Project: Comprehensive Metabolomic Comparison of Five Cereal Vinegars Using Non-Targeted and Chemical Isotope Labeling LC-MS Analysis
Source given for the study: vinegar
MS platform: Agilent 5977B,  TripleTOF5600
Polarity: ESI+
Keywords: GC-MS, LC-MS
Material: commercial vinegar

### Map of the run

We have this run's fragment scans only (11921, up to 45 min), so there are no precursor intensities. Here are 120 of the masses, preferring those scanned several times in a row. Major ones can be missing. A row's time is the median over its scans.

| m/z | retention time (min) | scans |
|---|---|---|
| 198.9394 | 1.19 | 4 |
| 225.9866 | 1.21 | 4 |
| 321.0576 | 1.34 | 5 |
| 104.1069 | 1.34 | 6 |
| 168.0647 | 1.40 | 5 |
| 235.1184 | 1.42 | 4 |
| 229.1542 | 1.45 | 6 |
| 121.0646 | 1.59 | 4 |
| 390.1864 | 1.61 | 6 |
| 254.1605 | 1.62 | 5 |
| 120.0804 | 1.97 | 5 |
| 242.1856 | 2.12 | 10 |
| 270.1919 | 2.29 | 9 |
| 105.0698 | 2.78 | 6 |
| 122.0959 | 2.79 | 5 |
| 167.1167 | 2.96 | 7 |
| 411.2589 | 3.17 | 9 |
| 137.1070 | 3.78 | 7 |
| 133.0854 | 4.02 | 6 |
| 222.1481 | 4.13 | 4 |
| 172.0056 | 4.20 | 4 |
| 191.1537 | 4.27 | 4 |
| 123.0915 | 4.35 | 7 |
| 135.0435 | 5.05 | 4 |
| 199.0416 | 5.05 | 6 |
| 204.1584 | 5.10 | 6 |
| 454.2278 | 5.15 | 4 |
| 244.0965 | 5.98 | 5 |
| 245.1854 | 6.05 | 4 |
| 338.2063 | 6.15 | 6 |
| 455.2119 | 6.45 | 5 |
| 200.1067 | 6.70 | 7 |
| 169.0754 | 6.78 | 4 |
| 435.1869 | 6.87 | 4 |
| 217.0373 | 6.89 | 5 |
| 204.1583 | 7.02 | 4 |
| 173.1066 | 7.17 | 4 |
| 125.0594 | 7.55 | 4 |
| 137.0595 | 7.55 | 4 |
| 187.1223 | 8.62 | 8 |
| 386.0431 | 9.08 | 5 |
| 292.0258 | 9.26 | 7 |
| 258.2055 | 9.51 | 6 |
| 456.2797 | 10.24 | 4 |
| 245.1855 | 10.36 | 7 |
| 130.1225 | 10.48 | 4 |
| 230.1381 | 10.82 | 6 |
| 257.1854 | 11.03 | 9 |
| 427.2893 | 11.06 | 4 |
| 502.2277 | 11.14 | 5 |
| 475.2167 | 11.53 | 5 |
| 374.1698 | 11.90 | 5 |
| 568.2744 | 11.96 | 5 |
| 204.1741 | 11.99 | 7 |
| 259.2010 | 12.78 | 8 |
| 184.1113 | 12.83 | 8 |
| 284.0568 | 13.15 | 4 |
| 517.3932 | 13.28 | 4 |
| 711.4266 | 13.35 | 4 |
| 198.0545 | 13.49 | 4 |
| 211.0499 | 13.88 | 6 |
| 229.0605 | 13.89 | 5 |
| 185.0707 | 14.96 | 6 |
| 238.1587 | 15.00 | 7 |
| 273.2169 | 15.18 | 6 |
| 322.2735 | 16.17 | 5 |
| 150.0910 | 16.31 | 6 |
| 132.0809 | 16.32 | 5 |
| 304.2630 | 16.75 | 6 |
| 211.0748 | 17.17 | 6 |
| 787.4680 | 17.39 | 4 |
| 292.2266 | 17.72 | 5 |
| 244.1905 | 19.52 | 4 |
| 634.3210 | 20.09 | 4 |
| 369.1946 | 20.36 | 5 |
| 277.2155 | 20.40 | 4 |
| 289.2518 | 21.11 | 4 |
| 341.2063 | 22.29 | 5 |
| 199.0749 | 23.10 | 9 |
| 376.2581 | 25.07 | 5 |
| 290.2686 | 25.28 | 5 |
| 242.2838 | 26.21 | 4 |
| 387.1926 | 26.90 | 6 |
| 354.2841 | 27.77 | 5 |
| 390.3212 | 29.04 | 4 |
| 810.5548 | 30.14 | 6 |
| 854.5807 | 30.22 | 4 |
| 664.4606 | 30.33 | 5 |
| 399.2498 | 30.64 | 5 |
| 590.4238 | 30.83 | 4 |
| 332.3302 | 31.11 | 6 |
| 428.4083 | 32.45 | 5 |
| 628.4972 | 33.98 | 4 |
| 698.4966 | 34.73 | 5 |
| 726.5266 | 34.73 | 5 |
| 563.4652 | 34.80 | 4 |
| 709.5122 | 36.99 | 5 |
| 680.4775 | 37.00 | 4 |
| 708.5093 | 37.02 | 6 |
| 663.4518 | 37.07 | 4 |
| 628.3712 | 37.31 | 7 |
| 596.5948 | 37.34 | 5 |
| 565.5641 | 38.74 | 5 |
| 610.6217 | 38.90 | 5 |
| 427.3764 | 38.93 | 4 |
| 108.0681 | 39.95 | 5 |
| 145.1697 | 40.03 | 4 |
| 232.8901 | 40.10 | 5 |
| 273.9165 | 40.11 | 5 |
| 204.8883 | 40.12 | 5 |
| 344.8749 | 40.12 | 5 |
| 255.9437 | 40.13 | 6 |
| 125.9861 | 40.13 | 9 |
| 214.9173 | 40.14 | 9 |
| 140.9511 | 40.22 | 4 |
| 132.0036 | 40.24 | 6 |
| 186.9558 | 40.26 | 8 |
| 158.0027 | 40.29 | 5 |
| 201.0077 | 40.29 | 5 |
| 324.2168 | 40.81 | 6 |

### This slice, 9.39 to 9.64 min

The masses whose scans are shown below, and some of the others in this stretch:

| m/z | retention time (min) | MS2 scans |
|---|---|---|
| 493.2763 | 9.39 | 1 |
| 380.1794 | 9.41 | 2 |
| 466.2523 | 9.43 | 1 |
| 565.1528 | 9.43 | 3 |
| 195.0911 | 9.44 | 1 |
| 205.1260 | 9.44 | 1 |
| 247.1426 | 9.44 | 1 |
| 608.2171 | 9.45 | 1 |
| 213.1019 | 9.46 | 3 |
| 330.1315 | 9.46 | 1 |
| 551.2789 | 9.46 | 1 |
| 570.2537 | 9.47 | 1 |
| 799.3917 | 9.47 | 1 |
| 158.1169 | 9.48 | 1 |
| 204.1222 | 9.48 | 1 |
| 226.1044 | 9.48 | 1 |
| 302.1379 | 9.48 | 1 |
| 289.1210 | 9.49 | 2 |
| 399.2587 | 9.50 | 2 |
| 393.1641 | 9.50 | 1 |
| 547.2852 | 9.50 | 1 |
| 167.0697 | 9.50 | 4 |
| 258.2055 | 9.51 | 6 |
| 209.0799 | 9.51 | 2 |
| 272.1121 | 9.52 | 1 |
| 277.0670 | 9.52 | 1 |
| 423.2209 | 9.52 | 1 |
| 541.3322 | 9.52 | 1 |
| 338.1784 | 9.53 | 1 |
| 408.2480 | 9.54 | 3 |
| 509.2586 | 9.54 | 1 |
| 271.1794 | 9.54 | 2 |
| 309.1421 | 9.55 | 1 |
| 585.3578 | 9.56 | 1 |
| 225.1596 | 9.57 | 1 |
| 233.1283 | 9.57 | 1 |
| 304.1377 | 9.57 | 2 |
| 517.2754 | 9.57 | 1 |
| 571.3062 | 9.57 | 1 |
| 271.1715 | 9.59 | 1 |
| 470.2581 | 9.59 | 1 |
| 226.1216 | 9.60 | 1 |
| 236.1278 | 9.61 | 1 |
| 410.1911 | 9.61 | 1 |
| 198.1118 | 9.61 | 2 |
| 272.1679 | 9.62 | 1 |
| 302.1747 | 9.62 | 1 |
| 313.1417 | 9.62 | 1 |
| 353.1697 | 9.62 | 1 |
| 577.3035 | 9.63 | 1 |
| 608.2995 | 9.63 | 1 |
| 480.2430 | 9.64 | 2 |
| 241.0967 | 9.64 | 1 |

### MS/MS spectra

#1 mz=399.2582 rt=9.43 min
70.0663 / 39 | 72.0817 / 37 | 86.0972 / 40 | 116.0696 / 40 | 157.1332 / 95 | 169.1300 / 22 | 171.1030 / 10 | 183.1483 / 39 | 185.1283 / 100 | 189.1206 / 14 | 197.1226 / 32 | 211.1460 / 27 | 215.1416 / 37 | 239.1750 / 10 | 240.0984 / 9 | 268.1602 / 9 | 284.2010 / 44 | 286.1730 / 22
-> Ion C19H35N4O5+, likely [M+H]+ of C19H34N4O5; structure open. (p = 0.95).
Peak assignments: 70.0663 C4H8N+ | 72.0817 C4H10N+ | 86.0972 C5H12N+ | 157.1332 C8H17N2O+ | 183.1483 C10H19N2O+ | 185.1283 C9H17N2O2+ | 215.1416 C13H17N3+• | 239.1750 C13H23N2O2+ (C6H12N2O3 lost) | 240.0984 C10H14N3O4+ (C9H21NO lost) | 284.2010 C17H24N4+•

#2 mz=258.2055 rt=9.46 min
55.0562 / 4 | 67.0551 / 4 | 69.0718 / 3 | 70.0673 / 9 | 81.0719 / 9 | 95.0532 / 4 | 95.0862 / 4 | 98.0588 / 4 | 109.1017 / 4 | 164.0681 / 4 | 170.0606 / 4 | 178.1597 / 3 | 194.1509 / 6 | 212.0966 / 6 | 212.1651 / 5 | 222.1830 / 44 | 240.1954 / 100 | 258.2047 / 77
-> Ion C14H28NO3+, likely [M+H]+ of C14H27NO3; structure open. A better scan would help confirm this. (p = 0.88).
Chance of each structure for C14H27NO3 [M+H]+: CC1NC(CCCCCCCC(=O)O)CCC1O: 19% | something else: 81%
Peak assignments: 109.1017 C8H13+ (C6H15NO3 lost) | 212.1651 C12H22NO2+ (C2H6O lost) | 240.1954 C14H26NO2+ (H2O lost) | 258.2047 C14H28NO3+ (precursor)

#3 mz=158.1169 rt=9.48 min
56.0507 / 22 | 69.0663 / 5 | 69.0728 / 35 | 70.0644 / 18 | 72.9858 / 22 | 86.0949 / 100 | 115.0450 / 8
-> Ion formula C8H16NO2+; adduct and structure open. Possibly formed in the source.

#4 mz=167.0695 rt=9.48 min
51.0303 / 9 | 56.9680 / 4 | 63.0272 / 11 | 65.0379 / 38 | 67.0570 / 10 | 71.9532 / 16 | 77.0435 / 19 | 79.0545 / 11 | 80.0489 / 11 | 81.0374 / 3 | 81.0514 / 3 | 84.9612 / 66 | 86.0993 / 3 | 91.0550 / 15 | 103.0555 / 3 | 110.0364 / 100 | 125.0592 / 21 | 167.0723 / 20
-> Ion C9H11O3+, likely [M+H]+ of C9H10O3; structure open. (p = 0.96).
Chance of each structure for C9H10O3 [M+H]+: COc1ccc(C(C)=O)cc1O: 10% | Acetovanillone, COc1cc(C(C)=O)ccc1O: 9% | something else: 81%
Peak assignments: 65.0379 C5H5+ (C4H6O3 lost) | 79.0545 C6H7+ (C3H4O3 lost) | 91.0550 C7H7+ (C2H4O3 lost) | 110.0364 C6H6O2+• | 125.0592 C7H9O2+ (C2H2O lost) | 167.0723 C9H11O3+ (precursor)

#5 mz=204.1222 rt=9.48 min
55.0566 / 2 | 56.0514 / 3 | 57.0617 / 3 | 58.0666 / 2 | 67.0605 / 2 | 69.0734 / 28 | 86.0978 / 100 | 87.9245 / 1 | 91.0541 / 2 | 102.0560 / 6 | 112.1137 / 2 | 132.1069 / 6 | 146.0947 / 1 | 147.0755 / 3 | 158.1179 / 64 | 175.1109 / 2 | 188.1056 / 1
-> Ion formula C9H18NO4+; adduct and structure open. This ion alone may not settle the call.

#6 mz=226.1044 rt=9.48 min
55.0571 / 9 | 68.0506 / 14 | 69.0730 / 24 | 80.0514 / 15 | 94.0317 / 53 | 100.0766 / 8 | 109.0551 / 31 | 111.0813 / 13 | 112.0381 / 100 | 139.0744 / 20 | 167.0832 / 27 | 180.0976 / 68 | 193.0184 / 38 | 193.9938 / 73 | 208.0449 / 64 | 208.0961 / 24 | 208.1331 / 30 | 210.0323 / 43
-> Small ions: 111.0813 C7H11O+, 100.0766 C5H10NO+, 68.0506 C4H6N+.

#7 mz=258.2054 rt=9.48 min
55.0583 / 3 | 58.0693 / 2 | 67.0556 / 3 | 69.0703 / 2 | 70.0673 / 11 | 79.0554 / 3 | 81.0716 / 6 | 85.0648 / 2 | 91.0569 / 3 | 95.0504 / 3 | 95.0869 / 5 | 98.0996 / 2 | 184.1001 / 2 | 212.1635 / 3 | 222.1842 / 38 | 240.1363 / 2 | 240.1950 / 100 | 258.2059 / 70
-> Ion C14H28NO3+, likely [M+H]+ of C14H27NO3; structure open. (p = 0.92).
Chance of each structure for C14H27NO3 [M+H]+: CC1NC(CCCCCCCC(=O)O)CCC1O: 21% | something else: 79%
Peak assignments: 222.1842 C14H24NO+ (2 H2O lost) | 240.1950 C14H26NO2+ (H2O lost) | 258.2059 C14H28NO3+ (precursor)

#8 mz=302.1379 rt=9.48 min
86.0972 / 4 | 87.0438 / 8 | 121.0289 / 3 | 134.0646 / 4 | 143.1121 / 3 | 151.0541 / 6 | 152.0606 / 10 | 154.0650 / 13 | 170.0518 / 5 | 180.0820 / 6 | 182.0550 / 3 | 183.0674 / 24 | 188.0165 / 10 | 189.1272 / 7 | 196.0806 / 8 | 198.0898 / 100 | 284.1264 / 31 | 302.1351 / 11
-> Formula only (level 4): C17H19NO4, [M+H]+.
Peak assignments: 87.0438 C4H7O2+ | 151.0541 C12H7+ (C5H13NO4 lost) | 154.0650 C11H8N+ (C6H12O4 lost) | 180.0820 C13H10N+ (C4H10O4 lost) | 183.0674 C12H9NO+• | 189.1272 C13H17O+ (C4H3NO3 lost) | 198.0898 C10H14O4+• | 284.1264 C17H18NO3+ (H2O lost)

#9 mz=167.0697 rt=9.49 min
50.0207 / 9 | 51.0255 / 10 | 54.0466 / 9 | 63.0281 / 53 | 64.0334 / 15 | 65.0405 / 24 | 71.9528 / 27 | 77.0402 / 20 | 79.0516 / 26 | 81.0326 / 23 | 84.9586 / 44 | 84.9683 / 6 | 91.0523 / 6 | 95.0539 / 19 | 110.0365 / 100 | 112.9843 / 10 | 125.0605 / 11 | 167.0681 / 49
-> Ion formula C9H11O3+; adduct and structure open. A better scan would help confirm this. Much of the strong signal is not assigned to this ion.

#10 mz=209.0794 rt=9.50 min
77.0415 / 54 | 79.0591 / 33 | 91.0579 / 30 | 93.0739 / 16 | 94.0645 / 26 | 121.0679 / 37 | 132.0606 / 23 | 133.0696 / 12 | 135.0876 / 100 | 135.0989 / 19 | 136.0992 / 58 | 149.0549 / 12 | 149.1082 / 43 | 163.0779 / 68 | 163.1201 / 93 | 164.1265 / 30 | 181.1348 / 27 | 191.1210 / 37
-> Tentative composition C11H13O4+. Much of the strong signal is not assigned to this ion.

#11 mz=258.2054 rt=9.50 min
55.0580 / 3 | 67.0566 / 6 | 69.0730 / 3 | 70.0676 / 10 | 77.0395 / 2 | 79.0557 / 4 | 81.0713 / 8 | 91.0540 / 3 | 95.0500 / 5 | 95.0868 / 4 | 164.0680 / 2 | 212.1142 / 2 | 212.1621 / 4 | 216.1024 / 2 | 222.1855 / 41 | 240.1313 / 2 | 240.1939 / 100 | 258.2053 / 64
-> Ion formula C14H28NO3+; adduct and structure open. A better scan would help confirm this.

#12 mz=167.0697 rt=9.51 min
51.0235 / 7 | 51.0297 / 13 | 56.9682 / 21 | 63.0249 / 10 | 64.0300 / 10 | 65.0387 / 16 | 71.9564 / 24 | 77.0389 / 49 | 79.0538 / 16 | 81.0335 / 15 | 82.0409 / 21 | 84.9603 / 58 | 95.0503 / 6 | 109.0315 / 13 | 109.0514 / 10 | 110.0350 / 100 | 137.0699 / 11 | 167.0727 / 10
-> Ion C9H11O3+, likely [M+H]+ of C9H10O3; structure open.

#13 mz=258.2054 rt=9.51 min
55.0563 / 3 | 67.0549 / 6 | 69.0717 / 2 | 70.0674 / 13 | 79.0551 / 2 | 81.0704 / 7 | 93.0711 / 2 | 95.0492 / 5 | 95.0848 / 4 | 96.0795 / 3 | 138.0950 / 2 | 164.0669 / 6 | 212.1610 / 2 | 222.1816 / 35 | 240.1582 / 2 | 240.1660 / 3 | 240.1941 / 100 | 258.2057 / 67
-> Ion formula C14H28NO3+; adduct and structure open. A better scan would help confirm this.

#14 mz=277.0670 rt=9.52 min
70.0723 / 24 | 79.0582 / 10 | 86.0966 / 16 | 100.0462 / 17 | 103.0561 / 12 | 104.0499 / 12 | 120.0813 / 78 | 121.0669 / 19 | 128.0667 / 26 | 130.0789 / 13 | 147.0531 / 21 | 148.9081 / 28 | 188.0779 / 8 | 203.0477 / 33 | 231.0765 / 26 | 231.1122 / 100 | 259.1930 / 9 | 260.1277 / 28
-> Not annotated.

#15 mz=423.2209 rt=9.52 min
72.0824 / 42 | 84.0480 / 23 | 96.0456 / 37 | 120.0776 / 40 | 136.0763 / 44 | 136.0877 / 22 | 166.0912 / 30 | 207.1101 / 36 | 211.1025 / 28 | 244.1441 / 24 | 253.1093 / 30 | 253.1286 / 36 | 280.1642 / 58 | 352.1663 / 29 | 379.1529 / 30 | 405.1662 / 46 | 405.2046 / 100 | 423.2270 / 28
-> Small ions: 136.0763 C8H10NO+, 96.0456 C5H6NO+. Possible markers: 136.0763 (tyrosine immonium).

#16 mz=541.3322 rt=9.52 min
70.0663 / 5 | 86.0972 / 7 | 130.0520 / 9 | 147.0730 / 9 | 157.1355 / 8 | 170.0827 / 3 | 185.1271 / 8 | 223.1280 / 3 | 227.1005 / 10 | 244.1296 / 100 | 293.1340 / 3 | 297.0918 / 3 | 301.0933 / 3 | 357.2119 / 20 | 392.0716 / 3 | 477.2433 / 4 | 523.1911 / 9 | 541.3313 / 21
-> Ion C25H45N6O7+, likely [M+H]+ of C25H44N6O7; structure open. (p = 0.96).
Peak assignments: 70.0663 C4H8N+ | 86.0972 C5H12N+ | 244.1296 C10H18N3O4+ | 541.3313 C25H45N6O7+ (precursor)

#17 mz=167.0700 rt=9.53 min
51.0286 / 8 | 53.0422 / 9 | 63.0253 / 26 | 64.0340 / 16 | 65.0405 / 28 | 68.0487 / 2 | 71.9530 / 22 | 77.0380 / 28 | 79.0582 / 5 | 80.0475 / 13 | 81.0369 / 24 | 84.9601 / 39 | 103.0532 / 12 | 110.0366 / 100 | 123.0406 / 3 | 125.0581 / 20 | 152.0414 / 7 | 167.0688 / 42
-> Tentative composition C9H11O3+. A better scan would help confirm this.

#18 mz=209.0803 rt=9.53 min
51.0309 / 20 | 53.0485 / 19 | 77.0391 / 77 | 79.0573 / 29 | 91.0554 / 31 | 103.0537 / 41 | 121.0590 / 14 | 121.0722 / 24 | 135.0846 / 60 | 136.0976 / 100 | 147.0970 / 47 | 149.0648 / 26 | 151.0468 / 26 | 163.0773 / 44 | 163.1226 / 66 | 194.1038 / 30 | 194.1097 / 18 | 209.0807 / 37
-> Ion C11H13O4+, likely [M+H]+ of C11H12O4; structure open. Much of the strong signal is not assigned to this ion.

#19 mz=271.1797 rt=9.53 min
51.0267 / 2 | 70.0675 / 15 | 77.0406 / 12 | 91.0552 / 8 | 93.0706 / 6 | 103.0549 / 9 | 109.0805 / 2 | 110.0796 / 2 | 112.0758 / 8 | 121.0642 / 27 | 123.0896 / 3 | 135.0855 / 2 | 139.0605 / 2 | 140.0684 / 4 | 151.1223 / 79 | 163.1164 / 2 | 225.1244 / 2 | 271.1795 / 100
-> Ion formula C17H23N2O+; adduct and structure open. (p = 0.99).
Peak assignments: 91.0552 C7H7+ (C10H16N2O lost) | 93.0706 C7H9+ (C10H14N2O lost) | 103.0549 C8H7+ (C9H16N2O lost) | 112.0758 C6H10NO+ (C11H13N lost) | 121.0642 C8H9O+ (C9H14N2 lost) | 151.1223 C9H15N2+ (C8H8O lost) | 271.1795 C17H23N2O+ (precursor)

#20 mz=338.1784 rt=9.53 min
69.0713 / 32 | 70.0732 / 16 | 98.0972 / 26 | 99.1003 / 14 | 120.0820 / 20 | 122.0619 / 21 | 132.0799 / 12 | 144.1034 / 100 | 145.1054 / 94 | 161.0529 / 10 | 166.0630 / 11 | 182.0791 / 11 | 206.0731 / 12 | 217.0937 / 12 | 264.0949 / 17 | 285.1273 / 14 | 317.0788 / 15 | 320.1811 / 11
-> Small ions: 120.0820 C8H10N+, 98.0972 C6H12N+. Possible markers: 120.0820 (phenylalanine immonium).

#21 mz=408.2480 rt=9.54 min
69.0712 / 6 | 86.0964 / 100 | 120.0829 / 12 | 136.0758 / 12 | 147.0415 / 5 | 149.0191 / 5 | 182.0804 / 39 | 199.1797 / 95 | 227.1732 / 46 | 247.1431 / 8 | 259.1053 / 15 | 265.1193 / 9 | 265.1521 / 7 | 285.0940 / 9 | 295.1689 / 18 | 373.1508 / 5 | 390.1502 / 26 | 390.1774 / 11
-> [M+H]+ of C21H33N3O5; a weak lead is Ile-Ile-Tyr, CCC(C)C(N)C(=O)NC(C(=O)NC(Cc1ccc(O)cc1)C(=O)O)C(C)CC or something close to it. (p = 0.52). Likely class: Polypeptides.
Chance of each structure for C21H33N3O5 [M+H]+: Ile-Ile-Tyr, CCC(C)C(N)C(=O)NC(C(=O)NC(Cc1ccc(O)cc1)C(=O)O)C(C)CC: 7% | Ile-Leu-Tyr, CCC(C)C(N)C(=O)NC(CC(C)C)C(=O)NC(Cc1ccc(O)cc1)C(=O)O: 7% | Leu-Leu-Tyr, CC(C)CC(N)C(=O)NC(CC(C)C)C(=O)NC(Cc1ccc(O)cc1)C(=O)O: 6% | Leu-Ile-Tyr, CCC(C)C(NC(=O)C(N)CC(C)C)C(=O)NC(Cc1ccc(O)cc1)C(=O)O: 6% | something else: 74%
Peak assignments: 86.0964 C5H12N+ | 136.0758 C8H10NO+ | 149.0191 C3H5N2O5+ | 182.0804 C9H12NO3+ | 199.1797 C11H23N2O+ | 247.1431 C14H19N2O2+ (C7H15NO3 lost) | 265.1193 C13H17N2O4+ (C8H17NO lost) | 295.1689 C20H23O2+

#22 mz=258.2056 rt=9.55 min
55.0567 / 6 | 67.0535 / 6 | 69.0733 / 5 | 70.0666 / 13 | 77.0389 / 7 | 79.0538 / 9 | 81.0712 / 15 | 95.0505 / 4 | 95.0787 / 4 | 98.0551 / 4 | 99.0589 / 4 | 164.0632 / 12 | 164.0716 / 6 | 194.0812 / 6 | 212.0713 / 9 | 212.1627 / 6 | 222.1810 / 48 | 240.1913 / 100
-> Ion formula C14H28NO3+; adduct and structure open. A better scan would help confirm this.

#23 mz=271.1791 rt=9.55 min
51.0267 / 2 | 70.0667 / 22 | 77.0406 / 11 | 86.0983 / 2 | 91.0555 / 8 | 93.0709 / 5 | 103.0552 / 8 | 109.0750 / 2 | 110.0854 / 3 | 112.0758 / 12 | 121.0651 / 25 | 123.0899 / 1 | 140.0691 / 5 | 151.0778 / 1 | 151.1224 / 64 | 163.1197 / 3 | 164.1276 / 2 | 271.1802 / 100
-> Small ions: 103.0552 C8H7+, 93.0709 C7H9+.

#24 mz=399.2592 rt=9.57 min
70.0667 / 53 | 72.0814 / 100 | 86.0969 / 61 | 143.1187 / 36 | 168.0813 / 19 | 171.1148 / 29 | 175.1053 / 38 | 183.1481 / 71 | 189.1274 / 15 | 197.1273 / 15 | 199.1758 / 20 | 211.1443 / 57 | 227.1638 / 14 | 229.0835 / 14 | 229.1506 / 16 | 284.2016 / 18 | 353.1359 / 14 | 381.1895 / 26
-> Ion formula C19H35N4O5+; adduct and structure open. (p = 0.94).
Chance of each structure for C19H34N4O5 [M+H]+: CCC(C)C(NC(=O)C1CCCN1C(=O)C(NC(=O)C(C)N)C(C)C)C(=O)O: 14% | something else: 86%
Peak assignments: 72.0814 C4H10N+ | 86.0969 C5H12N+ | 143.1187 C7H15N2O+ | 168.0813 C12H10N+ | 183.1481 C10H19N2O+ | 189.1274 C13H17O+ | 197.1273 C10H17N2O2+ | 211.1443 C11H19N2O2+ (C8H16N2O3 lost) | 227.1638 C13H23O3+ (C6H12N4O2 lost) | 229.0835 C9H13N2O5+ (C10H22N2 lost) | 284.2016 C17H24N4+•

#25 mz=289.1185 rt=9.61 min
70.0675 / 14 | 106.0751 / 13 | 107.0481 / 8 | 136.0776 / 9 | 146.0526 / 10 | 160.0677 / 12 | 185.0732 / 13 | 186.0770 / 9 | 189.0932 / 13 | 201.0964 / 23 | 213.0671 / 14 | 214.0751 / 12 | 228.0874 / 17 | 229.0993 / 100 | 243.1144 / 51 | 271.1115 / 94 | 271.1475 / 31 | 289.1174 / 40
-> Mass differences fit CH2O2 to 243.1144, C2H4O2 to 229.0993.

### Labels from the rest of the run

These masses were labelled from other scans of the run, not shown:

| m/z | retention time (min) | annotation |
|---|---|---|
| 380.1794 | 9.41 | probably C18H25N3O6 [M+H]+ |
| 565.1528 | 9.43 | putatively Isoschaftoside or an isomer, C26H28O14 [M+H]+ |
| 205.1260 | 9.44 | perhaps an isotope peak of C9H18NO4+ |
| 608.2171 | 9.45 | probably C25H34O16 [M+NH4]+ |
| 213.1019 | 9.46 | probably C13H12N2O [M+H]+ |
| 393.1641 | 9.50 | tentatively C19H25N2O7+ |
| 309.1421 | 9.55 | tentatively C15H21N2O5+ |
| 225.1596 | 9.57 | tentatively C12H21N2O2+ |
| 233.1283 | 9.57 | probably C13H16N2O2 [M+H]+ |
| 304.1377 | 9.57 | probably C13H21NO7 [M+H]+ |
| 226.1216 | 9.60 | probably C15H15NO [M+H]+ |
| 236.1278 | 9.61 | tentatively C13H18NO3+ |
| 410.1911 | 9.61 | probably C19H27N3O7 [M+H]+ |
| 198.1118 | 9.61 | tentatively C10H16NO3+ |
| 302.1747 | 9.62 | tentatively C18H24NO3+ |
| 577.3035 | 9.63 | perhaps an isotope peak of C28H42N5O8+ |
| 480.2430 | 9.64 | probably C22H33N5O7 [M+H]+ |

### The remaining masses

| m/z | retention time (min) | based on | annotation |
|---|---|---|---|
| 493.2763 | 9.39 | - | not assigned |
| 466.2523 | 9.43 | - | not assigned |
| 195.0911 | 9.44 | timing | probably [M+H-H2O]+ of the molecule that gives 213.1019 (C13H12N2O) |
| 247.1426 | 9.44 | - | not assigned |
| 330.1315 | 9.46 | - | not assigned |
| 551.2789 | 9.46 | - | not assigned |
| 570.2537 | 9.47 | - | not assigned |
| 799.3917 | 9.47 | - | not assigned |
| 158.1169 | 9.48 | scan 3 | probably C8H16NO2+ |
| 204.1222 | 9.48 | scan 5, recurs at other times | probably C9H18NO4+ (perhaps background, or a peak's tail) |
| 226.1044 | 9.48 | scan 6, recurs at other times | not assigned (perhaps background, or a peak's tail) |
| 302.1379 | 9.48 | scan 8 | probably C17H19NO4 [M+H]+ |
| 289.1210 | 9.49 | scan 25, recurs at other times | not assigned (perhaps background, or a peak's tail) |
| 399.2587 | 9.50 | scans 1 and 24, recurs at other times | probably C19H34N4O5 [M+H]+ (perhaps background, or a peak's tail) |
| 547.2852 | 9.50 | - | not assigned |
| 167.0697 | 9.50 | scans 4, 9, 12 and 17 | probably C9H10O3 [M+H]+ |
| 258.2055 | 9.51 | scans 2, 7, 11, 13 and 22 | probably C14H27NO3 [M+H]+ |
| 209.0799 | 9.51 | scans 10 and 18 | probably C11H12O4 [M+H]+ (the spectrum may be mixed) |
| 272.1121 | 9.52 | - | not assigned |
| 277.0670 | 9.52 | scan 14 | not assigned |
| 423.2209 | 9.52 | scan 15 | not assigned |
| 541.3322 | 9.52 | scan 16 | probably C25H44N6O7 [M+H]+ |
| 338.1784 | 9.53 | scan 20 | not assigned |
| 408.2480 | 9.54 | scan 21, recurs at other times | tentatively Ile-Ile-Tyr or an isomer, C21H33N3O5 [M+H]+ (perhaps background, or a peak's tail) |
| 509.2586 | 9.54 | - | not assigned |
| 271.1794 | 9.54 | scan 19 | C17H23N2O+ |
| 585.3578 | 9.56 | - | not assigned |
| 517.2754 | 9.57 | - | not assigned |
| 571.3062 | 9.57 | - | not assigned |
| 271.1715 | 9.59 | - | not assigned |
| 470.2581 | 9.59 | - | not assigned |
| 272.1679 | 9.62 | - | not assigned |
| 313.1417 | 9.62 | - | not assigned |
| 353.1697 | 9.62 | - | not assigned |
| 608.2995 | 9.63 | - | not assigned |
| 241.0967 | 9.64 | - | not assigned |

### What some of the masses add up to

- At 9.46 min, 2 masses probably come from one molecule, C13H12N2O: 213.1019 [M+H]+ and 195.0911 [M+H-H2O]+.